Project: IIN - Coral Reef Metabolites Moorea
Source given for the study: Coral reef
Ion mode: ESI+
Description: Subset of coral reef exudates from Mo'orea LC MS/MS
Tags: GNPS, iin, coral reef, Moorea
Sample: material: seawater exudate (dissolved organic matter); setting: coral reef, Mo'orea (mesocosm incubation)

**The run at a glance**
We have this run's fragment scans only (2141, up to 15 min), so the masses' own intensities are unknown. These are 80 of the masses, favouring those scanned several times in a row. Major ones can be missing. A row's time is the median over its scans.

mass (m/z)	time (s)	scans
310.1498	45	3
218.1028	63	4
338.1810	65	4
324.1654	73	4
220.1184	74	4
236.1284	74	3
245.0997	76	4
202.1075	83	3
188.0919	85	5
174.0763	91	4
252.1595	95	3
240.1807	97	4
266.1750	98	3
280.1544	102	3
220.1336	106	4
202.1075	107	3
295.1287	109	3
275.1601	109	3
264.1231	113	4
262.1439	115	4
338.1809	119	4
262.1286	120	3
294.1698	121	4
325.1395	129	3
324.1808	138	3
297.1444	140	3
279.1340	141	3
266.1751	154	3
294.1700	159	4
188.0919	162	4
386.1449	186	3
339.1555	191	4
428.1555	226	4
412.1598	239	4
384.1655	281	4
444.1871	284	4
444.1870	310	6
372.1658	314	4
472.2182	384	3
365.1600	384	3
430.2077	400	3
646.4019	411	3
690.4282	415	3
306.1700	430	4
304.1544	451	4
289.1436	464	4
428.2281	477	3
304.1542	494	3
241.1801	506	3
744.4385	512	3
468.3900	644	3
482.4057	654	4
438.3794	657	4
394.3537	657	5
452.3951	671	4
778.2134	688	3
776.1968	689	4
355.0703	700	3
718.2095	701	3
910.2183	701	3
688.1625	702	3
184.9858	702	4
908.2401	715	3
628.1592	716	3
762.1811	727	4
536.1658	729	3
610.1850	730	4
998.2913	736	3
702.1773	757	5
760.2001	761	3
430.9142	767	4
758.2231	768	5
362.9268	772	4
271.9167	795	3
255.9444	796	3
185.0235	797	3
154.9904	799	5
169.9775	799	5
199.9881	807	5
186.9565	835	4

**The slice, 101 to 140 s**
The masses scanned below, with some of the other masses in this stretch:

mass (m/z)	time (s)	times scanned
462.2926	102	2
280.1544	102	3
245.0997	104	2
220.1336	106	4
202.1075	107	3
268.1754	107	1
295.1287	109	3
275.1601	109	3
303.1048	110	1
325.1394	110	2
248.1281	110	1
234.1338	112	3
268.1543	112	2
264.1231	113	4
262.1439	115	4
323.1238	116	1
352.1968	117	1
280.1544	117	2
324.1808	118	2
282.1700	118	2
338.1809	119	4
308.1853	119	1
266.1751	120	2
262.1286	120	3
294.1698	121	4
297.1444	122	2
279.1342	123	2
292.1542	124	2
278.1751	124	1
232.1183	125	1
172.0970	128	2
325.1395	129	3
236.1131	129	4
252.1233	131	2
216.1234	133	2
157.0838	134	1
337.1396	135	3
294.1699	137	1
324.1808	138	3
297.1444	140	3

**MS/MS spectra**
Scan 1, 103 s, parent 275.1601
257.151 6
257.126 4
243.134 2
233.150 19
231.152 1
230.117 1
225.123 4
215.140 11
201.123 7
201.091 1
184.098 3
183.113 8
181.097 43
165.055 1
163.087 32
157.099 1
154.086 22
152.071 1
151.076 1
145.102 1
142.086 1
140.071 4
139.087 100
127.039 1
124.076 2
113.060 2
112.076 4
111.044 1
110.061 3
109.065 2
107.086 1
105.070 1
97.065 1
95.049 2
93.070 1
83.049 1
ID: The ion is C12H23N2O5+. Estimated probability 0.95.
Peak formulas, by exact mass: 233.150 C10H21N2O4+ loss of C2H2O; 215.140 C10H19N2O3+ loss of C2H4O2; 201.123 C9H17N2O3+ loss of C3H6O2; 183.113 C9H15N2O2+ loss of C3H8O3; 181.097 C9H13N2O2+; 163.087 C9H11N2O+; 154.086 C8H12NO2+ loss of C4H11NO3; 139.087 C7H11N2O+ loss of C5H12O4

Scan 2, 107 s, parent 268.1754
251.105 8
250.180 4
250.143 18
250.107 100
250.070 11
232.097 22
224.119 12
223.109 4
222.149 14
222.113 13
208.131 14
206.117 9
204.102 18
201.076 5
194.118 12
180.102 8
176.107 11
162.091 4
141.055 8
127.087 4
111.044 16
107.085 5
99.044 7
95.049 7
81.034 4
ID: The ion is C11H26NO6+. This scan alone may not settle the call.

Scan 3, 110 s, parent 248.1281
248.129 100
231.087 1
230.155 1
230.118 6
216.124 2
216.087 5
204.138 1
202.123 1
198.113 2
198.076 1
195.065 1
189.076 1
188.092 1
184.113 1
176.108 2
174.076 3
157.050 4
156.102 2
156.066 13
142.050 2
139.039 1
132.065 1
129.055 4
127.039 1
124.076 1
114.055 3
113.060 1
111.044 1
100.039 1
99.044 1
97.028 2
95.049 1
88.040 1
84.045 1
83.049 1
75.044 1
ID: The ion is C14H18NO3+. Estimated probability 0.99.
Peak formulas, by exact mass: 248.129 C14H18NO3+ (precursor); 230.118 C14H16NO2+ loss of H2O; 204.138 C13H18NO+ loss of CO2; 202.123 C13H16NO+ loss of CH2O2; 198.113 C10H16NO3+ loss of C4H2; 184.113 C13H14N+ loss of CH2O2 + H2O; 176.108 C11H14NO+ loss of C3H4O2; 156.102 C8H14NO2+ loss of C6H4O; 156.066 C7H10NO3+ loss of C7H8; 142.050 C6H8NO3+ loss of C8H10; 139.039 C7H7O3+ loss of C7H11N; 132.065 C5H10NO3+ loss of C9H8; 129.055 C6H9O3+ loss of C8H9N; 127.039 C6H7O3+ loss of C8H11N; 124.076 C7H10NO+ loss of C7H8O2; 114.055 C5H8NO2+ loss of C9H10O; 113.060 C6H9O2+ loss of C8H9NO; 111.044 C6H7O2+ loss of C8H11NO; 100.039 C4H6NO2+ loss of C10H12O; 99.044 C5H7O2+ loss of C9H11NO; 97.028 C5H5O2+ loss of C9H13NO; 95.049 C6H7O+ loss of C8H11NO2; 88.040 C3H6NO2+ loss of C11H12O; 84.045 C4H6NO+ loss of C10H12O2; 83.049 C5H7O+ loss of C9H11NO2; 75.044 C3H7O2+ loss of C11H11NO

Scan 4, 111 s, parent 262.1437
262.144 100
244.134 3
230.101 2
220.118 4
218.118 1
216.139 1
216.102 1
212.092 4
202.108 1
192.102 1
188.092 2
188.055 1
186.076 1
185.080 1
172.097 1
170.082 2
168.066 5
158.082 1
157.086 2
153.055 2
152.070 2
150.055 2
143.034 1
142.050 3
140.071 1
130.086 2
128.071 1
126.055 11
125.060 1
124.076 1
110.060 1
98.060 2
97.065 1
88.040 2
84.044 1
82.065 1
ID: The ion is C15H20NO3+. Estimated probability 0.91.
Peak formulas, by exact mass: 262.144 C15H20NO3+ (precursor); 244.134 C15H18NO2+ loss of H2O; 218.118 C13H16NO2+ loss of C2H4O; 216.139 C14H18NO+ loss of CH2O2; 216.102 C13H14NO2+ loss of C2H6O; 192.102 C11H14NO2+ loss of C4H6O; 172.097 C8H14NO3+ loss of C7H6; 170.082 C8H12NO3+ loss of C7H8; 168.066 C8H10NO3+ loss of C7H10; 158.082 C7H12NO3+ loss of C8H8; 157.086 C8H13O3+ loss of C7H7N; 153.055 C8H9O3+ loss of C7H11N; 152.070 C8H10NO2+ loss of C7H10O; 150.055 C8H8NO2+ loss of C7H12O; 142.050 C6H8NO3+ loss of C9H12; 140.071 C7H10NO2+ loss of C8H10O; 130.086 C6H12NO2+ loss of C9H8O; 128.071 C6H10NO2+ loss of C9H10O; 126.055 C6H8NO2+ loss of C9H12O; 125.060 C7H9O2+ loss of C8H11NO; 124.076 C7H10NO+ loss of C8H10O2; 110.060 C6H8NO+ loss of C9H12O2; 98.060 C5H8NO+ loss of C10H12O2; 97.065 C6H9O+ loss of C9H11NO2; 88.040 C3H6NO2+ loss of C12H14O; 84.044 C4H6NO+ loss of C11H14O2; 82.065 C5H8N+ loss of C10H12O3

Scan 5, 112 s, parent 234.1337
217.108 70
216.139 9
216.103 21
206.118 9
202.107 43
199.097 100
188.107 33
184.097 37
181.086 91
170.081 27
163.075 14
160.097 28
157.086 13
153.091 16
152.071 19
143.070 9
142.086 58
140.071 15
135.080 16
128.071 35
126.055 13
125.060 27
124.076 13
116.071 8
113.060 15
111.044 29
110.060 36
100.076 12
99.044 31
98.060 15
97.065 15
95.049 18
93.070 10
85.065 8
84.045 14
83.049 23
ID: The ion is C10H20NO5+. Estimated probability 1.00.
Peak formulas, by exact mass: 217.108 C10H17O5+ loss of NH3; 202.107 C9H16NO4+ loss of CH4O; 199.097 C10H15O4+ loss of H2O + NH3; 184.097 C9H14NO3+; 181.086 C10H13O3+ loss of 2 H2O + NH3; 170.081 C8H12NO3+; 163.075 C10H11O2+; 160.097 C7H14NO3+ loss of C3H6O2; 157.086 C8H13O3+ loss of C2H7NO2; 153.091 C9H13O2+; 152.071 C8H10NO2+; 143.070 C7H11O3+ loss of C3H9NO2; 142.086 C7H12NO2+ loss of C3H8O3; 140.071 C7H10NO2+; 135.080 C9H11O+; 128.071 C6H10NO2+ loss of C4H10O3; 126.055 C6H8NO2+; 125.060 C7H9O2+; 124.076 C7H10NO+; 116.071 C5H10NO2+ loss of C5H10O3; 113.060 C6H9O2+ loss of C4H11NO3; 111.044 C6H7O2+; 110.060 C6H8NO+; 100.076 C5H10NO+ loss of C5H10O4; 99.044 C5H7O2+ loss of C5H13NO3; 98.060 C5H8NO+ loss of C5H12O4; 97.065 C6H9O+ loss of C4H11NO4; 95.049 C6H7O+; 93.070 C7H9+; 85.065 C5H9O+ loss of C5H11NO4; 84.045 C4H6NO+ loss of C6H14O4; 83.049 C5H7O+ loss of C5H13NO4

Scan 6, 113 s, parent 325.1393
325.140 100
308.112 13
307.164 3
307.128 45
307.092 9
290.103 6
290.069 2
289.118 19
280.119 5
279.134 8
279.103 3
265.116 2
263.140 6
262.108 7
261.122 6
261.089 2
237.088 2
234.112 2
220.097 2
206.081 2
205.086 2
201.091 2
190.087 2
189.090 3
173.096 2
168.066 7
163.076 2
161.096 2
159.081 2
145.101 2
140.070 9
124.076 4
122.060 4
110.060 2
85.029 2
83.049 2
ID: The ion is C15H21N2O6+. Estimated probability 0.99.
Peak formulas, by exact mass: 325.140 C15H21N2O6+ (precursor); 308.112 C15H18NO6+ loss of NH3; 307.128 C15H19N2O5+ loss of H2O; 290.103 C15H16NO5+ loss of H2O + NH3; 289.118 C15H17N2O4+ loss of 2 H2O; 279.134 C14H19N2O4+ loss of CH2O2; 263.140 C14H19N2O3+ loss of CH2O3; 262.108 C14H16NO4+ loss of CH5NO2; 237.088 C11H13N2O4+ loss of C4H8O2; 234.112 C13H16NO3+ loss of C2H5NO3; 220.097 C12H14NO3+ loss of C3H7NO3; 206.081 C11H12NO3+ loss of C4H9NO3; 205.086 C12H13O3+ loss of C3H8N2O3; 201.091 C13H13O2+ loss of C2H8N2O4; 190.087 C11H12NO2+ loss of C4H9NO4; 189.090 C12H13O2+ loss of C3H8N2O4; 173.096 C12H13O+ loss of C3H8N2O5; 168.066 C8H10NO3+ loss of C7H11NO3; 163.076 C10H11O2+ loss of C5H10N2O4; 161.096 C11H13O+ loss of C4H8N2O5; 159.081 C11H11O+ loss of C4H10N2O5; 145.101 C11H13+ loss of C4H8N2O6; 140.070 C7H10NO2+ loss of C8H11NO4; 124.076 C7H10NO+; 122.060 C7H8NO+; 110.060 C6H8NO+; 85.029 C4H5O2+; 83.049 C5H7O+

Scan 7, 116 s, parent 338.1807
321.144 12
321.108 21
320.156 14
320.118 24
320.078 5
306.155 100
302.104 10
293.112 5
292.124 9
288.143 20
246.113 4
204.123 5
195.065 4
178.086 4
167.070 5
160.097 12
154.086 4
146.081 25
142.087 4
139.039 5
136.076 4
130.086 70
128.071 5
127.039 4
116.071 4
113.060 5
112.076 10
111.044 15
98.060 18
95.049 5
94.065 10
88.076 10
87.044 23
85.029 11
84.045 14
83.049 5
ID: Likely formula C14H27NO8 ([M+H]+, ion C14H28NO8+). Estimated probability 0.96. Class: Organooxygen compounds.
Peak formulas, by exact mass: 306.155 C13H24NO7+ loss of CH4O; 204.123 C9H18NO4+ loss of C5H10O4; 178.086 C10H12NO2+; 167.070 C9H11O3+; 160.097 C7H14NO3+ loss of C7H14O5; 146.081 C6H12NO3+ loss of C8H16O5; 142.087 C7H12NO2+ loss of C7H16O6; 139.039 C7H7O3+; 136.076 C8H10NO+; 130.086 C6H12NO2+; 128.071 C6H10NO2+; 127.039 C6H7O3+; 113.060 C6H9O2+; 112.076 C6H10NO+; 111.044 C6H7O2+; 98.060 C5H8NO+; 95.049 C6H7O+; 94.065 C6H8N+; 88.076 C4H10NO+; 87.044 C4H7O2+; 85.029 C4H5O2+; 84.045 C4H6NO+; 83.049 C5H7O+

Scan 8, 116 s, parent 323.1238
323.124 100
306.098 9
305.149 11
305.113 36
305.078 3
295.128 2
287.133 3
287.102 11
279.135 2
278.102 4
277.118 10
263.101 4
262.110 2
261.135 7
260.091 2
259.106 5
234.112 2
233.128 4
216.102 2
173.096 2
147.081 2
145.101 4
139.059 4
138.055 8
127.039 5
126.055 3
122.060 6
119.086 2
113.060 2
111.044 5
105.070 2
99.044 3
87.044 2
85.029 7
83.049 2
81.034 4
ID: The ion is C15H19N2O6+. Estimated probability 0.99.
Peak formulas, by exact mass: 323.124 C15H19N2O6+ (precursor); 306.098 C15H16NO6+ loss of NH3; 305.113 C15H17N2O5+ loss of H2O; 279.135 C14H19N2O4+ loss of CO2; 278.102 C14H16NO5+ loss of CH3NO; 277.118 C14H17N2O4+ loss of CH2O2; 259.106 C11H17NO6+•; 234.112 C13H16NO3+ loss of C2H3NO3; 233.128 C13H17N2O2+ loss of C2H2O4; 216.102 C13H14NO2+ loss of C2H5NO4; 173.096 C12H13O+ loss of C3H6N2O5; 147.081 C10H11O+ loss of C5H8N2O5; 145.101 C11H13+ loss of C4H6N2O6; 138.055 C7H8NO2+ loss of C8H11NO4; 127.039 C6H7O3+ loss of C9H12N2O3; 126.055 C6H8NO2+ loss of C9H11NO4; 122.060 C7H8NO+; 119.086 C9H11+; 113.060 C6H9O2+; 111.044 C6H7O2+; 105.070 C8H9+; 99.044 C5H7O2+; 87.044 C4H7O2+; 85.029 C4H5O2+; 83.049 C5H7O+; 81.034 C5H5O+

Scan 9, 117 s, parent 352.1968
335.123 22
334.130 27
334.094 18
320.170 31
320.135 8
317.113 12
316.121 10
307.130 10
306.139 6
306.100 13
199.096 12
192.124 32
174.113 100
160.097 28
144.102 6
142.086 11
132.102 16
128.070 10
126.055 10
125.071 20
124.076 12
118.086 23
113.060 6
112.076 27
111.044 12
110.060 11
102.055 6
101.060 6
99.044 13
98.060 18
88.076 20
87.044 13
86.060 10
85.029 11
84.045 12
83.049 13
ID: Likely formula C15H29NO8 ([M+H]+, ion C15H30NO8+). Estimated probability 0.95. Class: Organooxygen compounds.
Peak formulas, by exact mass: 320.170 C14H26NO7+ loss of CH4O; 192.124 C8H18NO4+ loss of C7H12O4; 174.113 C8H16NO3+ loss of C7H14O5; 160.097 C7H14NO3+ loss of C8H16O5; 144.102 C7H14NO2+; 142.086 C7H12NO2+; 132.102 C6H14NO2+; 128.070 C6H10NO2+; 126.055 C6H8NO2+; 124.076 C7H10NO+; 118.086 C5H12NO2+; 113.060 C6H9O2+; 112.076 C6H10NO+; 111.044 C6H7O2+; 110.060 C6H8NO+; 102.055 C4H8NO2+; 101.060 C5H9O2+; 99.044 C5H7O2+; 98.060 C5H8NO+; 88.076 C4H10NO+; 87.044 C4H7O2+; 86.060 C4H8NO+; 85.029 C4H5O2+; 84.045 C4H6NO+; 83.049 C5H7O+

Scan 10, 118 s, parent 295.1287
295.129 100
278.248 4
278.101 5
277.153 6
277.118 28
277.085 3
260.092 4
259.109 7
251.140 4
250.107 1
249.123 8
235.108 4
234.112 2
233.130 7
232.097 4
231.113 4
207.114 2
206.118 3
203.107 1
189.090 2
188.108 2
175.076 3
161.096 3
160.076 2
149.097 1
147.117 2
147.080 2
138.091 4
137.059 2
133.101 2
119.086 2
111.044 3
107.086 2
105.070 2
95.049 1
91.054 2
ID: The ion is C14H19N2O5+. Estimated probability 1.00.
Peak formulas, by exact mass: 295.129 C14H19N2O5+ (precursor); 277.118 C14H17N2O4+ loss of H2O; 260.092 C14H14NO4+ loss of H2O + NH3; 259.109 C14H15N2O3+ loss of 2 H2O; 251.140 C13H19N2O3+ loss of CO2; 250.107 C13H16NO4+ loss of CH3NO; 249.123 C13H17N2O3+ loss of CH2O2; 235.108 C12H15N2O3+ loss of C2H4O2; 232.097 C13H14NO3+ loss of CH5NO2; 231.113 C13H15N2O2+ loss of CH2O2 + H2O; 206.118 C12H16NO2+ loss of C2H3NO3; 203.107 C13H15O2+ loss of CH4N2O3; 189.090 C12H13O2+ loss of C2H6N2O3; 188.108 C12H14NO+ loss of C2H5NO4; 175.076 C11H11O2+ loss of C3H8N2O3; 161.096 C11H13O+ loss of C3H6N2O4; 160.076 C10H10NO+ loss of C4H9NO4; 149.097 C10H13O+ loss of C4H6N2O4; 147.117 C11H15+ loss of C3H4N2O5; 147.080 C10H11O+ loss of C4H8N2O4; 138.091 C8H12NO+ loss of C6H7NO4; 137.059 C8H9O2+ loss of C6H10N2O3; 133.101 C10H13+ loss of C4H6N2O5; 119.086 C9H11+ loss of C5H8N2O5; 111.044 C6H7O2+ loss of C8H12N2O3; 107.086 C8H11+ loss of C6H8N2O5; 105.070 C8H9+ loss of C6H10N2O5; 95.049 C6H7O+; 91.054 C7H7+

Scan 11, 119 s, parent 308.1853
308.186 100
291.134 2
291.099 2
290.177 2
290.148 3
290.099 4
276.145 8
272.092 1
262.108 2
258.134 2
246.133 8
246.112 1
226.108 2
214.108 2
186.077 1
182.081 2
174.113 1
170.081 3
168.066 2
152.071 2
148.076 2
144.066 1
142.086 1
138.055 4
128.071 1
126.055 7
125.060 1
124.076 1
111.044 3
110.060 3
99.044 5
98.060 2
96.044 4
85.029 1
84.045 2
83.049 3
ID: By mass alone: 174.113 C8H16NO3+, 170.081 C8H12NO3+, 168.066 C8H10NO3+, 152.071 C8H10NO2+, 144.066 C6H10NO3+, 142.086 C7H12NO2+, 138.055 C7H8NO2+, 128.071 C6H10NO2+, 126.055 C6H8NO2+, 125.060 C7H9O2+, 124.076 C7H10NO+, 111.044 C6H7O2+, 110.060 C6H8NO+, 99.044 C5H7O2+, 98.060 C5H8NO+, 96.044 C5H6NO+, 85.029 C4H5O2+, 84.045 C4H6NO+, 83.049 C5H7O+.

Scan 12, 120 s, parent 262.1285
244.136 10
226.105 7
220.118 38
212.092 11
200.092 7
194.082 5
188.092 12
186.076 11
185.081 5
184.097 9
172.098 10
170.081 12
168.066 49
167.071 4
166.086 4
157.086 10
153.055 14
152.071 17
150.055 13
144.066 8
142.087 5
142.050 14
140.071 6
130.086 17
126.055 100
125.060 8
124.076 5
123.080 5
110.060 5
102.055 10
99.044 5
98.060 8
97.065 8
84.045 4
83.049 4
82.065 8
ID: The ion is C11H20NO6+. Estimated probability 1.00.
Peak formulas, by exact mass: 220.118 C9H18NO5+ loss of C2H2O; 212.092 C10H14NO4+; 200.092 C9H14NO4+ loss of C2H6O2; 194.082 C10H12NO3+; 188.092 C8H14NO4+ loss of C3H6O2; 186.076 C8H12NO4+ loss of C3H8O2; 185.081 C9H13O4+ loss of C2H7NO2; 184.097 C9H14NO3+ loss of C2H6O3; 172.098 C8H14NO3+ loss of C3H6O3; 170.081 C8H12NO3+ loss of C3H8O3; 168.066 C8H10NO3+; 167.071 C9H11O3+; 166.086 C9H12NO2+; 157.086 C8H13O3+ loss of C3H7NO3; 153.055 C8H9O3+; 152.071 C8H10NO2+; 150.055 C8H8NO2+; 144.066 C6H10NO3+ loss of C5H10O3; 142.087 C7H12NO2+ loss of C4H8O4; 142.050 C6H8NO3+ loss of C5H12O3; 140.071 C7H10NO2+ loss of C4H10O4; 130.086 C6H12NO2+ loss of C5H8O4; 126.055 C6H8NO2+ loss of C5H12O4; 125.060 C7H9O2+ loss of C4H11NO4; 124.076 C7H10NO+ loss of C4H10O5; 123.080 C8H11O+ loss of C3H9NO5; 110.060 C6H8NO+ loss of C5H12O5; 102.055 C4H8NO2+ loss of C7H12O4; 99.044 C5H7O2+ loss of C6H13NO4; 98.060 C5H8NO+ loss of C6H12O5; 97.065 C6H9O+ loss of C5H11NO5; 84.045 C4H6NO+ loss of C7H14O5; 83.049 C5H7O+ loss of C6H13NO5; 82.065 C5H8N+ loss of C6H12O6

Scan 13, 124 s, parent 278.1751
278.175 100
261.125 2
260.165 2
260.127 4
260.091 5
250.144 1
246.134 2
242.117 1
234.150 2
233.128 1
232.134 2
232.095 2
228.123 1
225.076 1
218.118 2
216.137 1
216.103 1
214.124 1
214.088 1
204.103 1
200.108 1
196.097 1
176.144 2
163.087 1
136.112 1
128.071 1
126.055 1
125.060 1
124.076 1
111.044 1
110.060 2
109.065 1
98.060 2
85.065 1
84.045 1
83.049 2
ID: Best ion formula, uncertain: C16H24NO3+. Estimated probability 0.73.
Peak formulas, by exact mass: 278.175 C16H24NO3+ (precursor); 260.165 C16H22NO2+ loss of H2O; 250.144 C14H20NO3+ loss of C2H4; 234.150 C14H20NO2+ loss of C2H4O; 232.134 C14H18NO2+ loss of C2H6O; 218.118 C13H16NO2+ loss of C3H8O; 216.103 C13H14NO2+; 214.124 C14H16NO+; 204.103 C12H14NO2+ loss of C4H10O; 200.108 C13H14NO+; 196.097 C10H14NO3+ loss of C6H10; 176.144 C12H18N+ loss of C4H6O3; 136.112 C9H14N+ loss of C7H10O3; 128.071 C6H10NO2+ loss of C10H14O; 126.055 C6H8NO2+ loss of C10H16O; 125.060 C7H9O2+ loss of C9H15NO; 124.076 C7H10NO+ loss of C9H14O2; 111.044 C6H7O2+ loss of C10H17NO; 110.060 C6H8NO+ loss of C10H16O2; 109.065 C7H9O+ loss of C9H15NO2; 98.060 C5H8NO+ loss of C11H16O2; 85.065 C5H9O+ loss of C11H15NO2; 84.045 C4H6NO+ loss of C12H18O2; 83.049 C5H7O+ loss of C11H17NO2

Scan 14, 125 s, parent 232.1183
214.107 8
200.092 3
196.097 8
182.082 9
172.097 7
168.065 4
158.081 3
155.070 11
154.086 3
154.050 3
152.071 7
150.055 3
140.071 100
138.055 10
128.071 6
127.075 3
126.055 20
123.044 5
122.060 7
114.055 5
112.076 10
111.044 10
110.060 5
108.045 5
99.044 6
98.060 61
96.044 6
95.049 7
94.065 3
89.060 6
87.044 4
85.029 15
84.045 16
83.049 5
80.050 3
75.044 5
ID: The ion is C10H18NO5+. Estimated probability 1.00.
Peak formulas, by exact mass: 214.107 C10H16NO4+ loss of H2O; 196.097 C10H14NO3+ loss of 2 H2O; 182.082 C9H12NO3+; 172.097 C8H14NO3+ loss of C2H4O2; 168.065 C8H10NO3+; 155.070 C8H11O3+ loss of C2H7NO2; 152.071 C8H10NO2+; 140.071 C7H10NO2+ loss of C3H8O3; 138.055 C7H8NO2+; 128.071 C6H10NO2+ loss of C4H8O3; 126.055 C6H8NO2+ loss of C4H10O3; 123.044 C7H7O2+; 122.060 C7H8NO+; 114.055 C5H8NO2+ loss of C5H10O3; 112.076 C6H10NO+ loss of C4H8O4; 111.044 C6H7O2+ loss of C4H11NO3; 110.060 C6H8NO+ loss of C4H10O4; 108.045 C6H6NO+; 99.044 C5H7O2+ loss of C5H11NO3; 98.060 C5H8NO+ loss of C5H10O4; 96.044 C5H6NO+ loss of C5H12O4; 95.049 C6H7O+ loss of C4H11NO4; 89.060 C4H9O2+ loss of C6H9NO3; 85.029 C4H5O2+ loss of C6H13NO3; 84.045 C4H6NO+ loss of C6H12O4; 83.049 C5H7O+ loss of C5H11NO4; 75.044 C3H7O2+ loss of C7H11NO3

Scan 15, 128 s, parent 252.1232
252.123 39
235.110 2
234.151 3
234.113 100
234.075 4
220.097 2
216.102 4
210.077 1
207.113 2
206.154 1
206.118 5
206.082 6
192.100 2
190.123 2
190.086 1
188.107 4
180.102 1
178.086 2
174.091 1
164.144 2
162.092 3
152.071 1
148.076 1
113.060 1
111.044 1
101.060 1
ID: Likely formula C13H17NO4 ([M+H]+, ion C13H18NO4+). Estimated probability 0.93.
Peak formulas, by exact mass: 252.123 C13H18NO4+ (precursor); 234.113 C13H16NO3+ loss of H2O; 206.118 C12H16NO2+ loss of CH2O2; 206.082 C11H12NO3+ loss of C2H6O

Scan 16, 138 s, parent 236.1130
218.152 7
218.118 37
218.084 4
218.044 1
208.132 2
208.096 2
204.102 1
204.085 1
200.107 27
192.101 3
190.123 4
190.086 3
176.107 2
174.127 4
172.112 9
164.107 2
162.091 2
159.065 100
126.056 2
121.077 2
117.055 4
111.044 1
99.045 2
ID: [M+NH4]+ of C9H14O6, probably triacetin, CC(=O)OCC(COC(C)=O)OC(C)=O. Estimated probability 0.80.
Chance of each structure for C9H14O6 [M+NH4]+: triacetin, CC(=O)OCC(COC(C)=O)OC(C)=O (80%); 1,1-diacetyloxypropan-2-yl acetate, CC(=O)OC(C)C(OC(C)=O)OC(C)=O (4%); other (16%)
Peak formulas, by exact mass: 159.065 C7H11O4+ loss of C2H7NO2

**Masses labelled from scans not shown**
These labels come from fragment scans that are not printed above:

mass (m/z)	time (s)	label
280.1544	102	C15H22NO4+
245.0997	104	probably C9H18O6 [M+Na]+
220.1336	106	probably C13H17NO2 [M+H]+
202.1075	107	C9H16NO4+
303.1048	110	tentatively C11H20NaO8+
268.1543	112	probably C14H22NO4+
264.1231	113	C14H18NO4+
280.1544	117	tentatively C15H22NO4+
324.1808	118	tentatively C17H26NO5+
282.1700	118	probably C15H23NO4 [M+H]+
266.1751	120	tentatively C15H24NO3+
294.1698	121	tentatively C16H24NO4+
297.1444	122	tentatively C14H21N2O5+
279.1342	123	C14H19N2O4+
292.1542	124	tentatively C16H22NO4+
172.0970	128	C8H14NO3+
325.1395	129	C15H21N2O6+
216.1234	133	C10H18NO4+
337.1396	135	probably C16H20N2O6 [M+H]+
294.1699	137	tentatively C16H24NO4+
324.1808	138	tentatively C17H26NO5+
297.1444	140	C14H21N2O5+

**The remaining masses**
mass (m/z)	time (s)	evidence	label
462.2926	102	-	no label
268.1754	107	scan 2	probably C11H26NO6+
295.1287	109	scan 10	C14H19N2O5+
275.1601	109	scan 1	C12H23N2O5+
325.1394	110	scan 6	C15H21N2O6+
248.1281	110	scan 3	C14H18NO3+
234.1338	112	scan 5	C10H20NO5+
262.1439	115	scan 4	C15H20NO3+
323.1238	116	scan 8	C15H19N2O6+
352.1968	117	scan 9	probably C15H29NO8 [M+H]+
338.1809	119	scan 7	probably C14H27NO8 [M+H]+
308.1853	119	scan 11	no label
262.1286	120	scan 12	C11H20NO6+
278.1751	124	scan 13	tentatively C16H24NO3+
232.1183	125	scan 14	C10H18NO5+
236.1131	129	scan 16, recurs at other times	likely triacetin, C9H14O6 [M+NH4]+ (perhaps background, or a peak's tail)
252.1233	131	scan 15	probably C13H17NO4 [M+H]+
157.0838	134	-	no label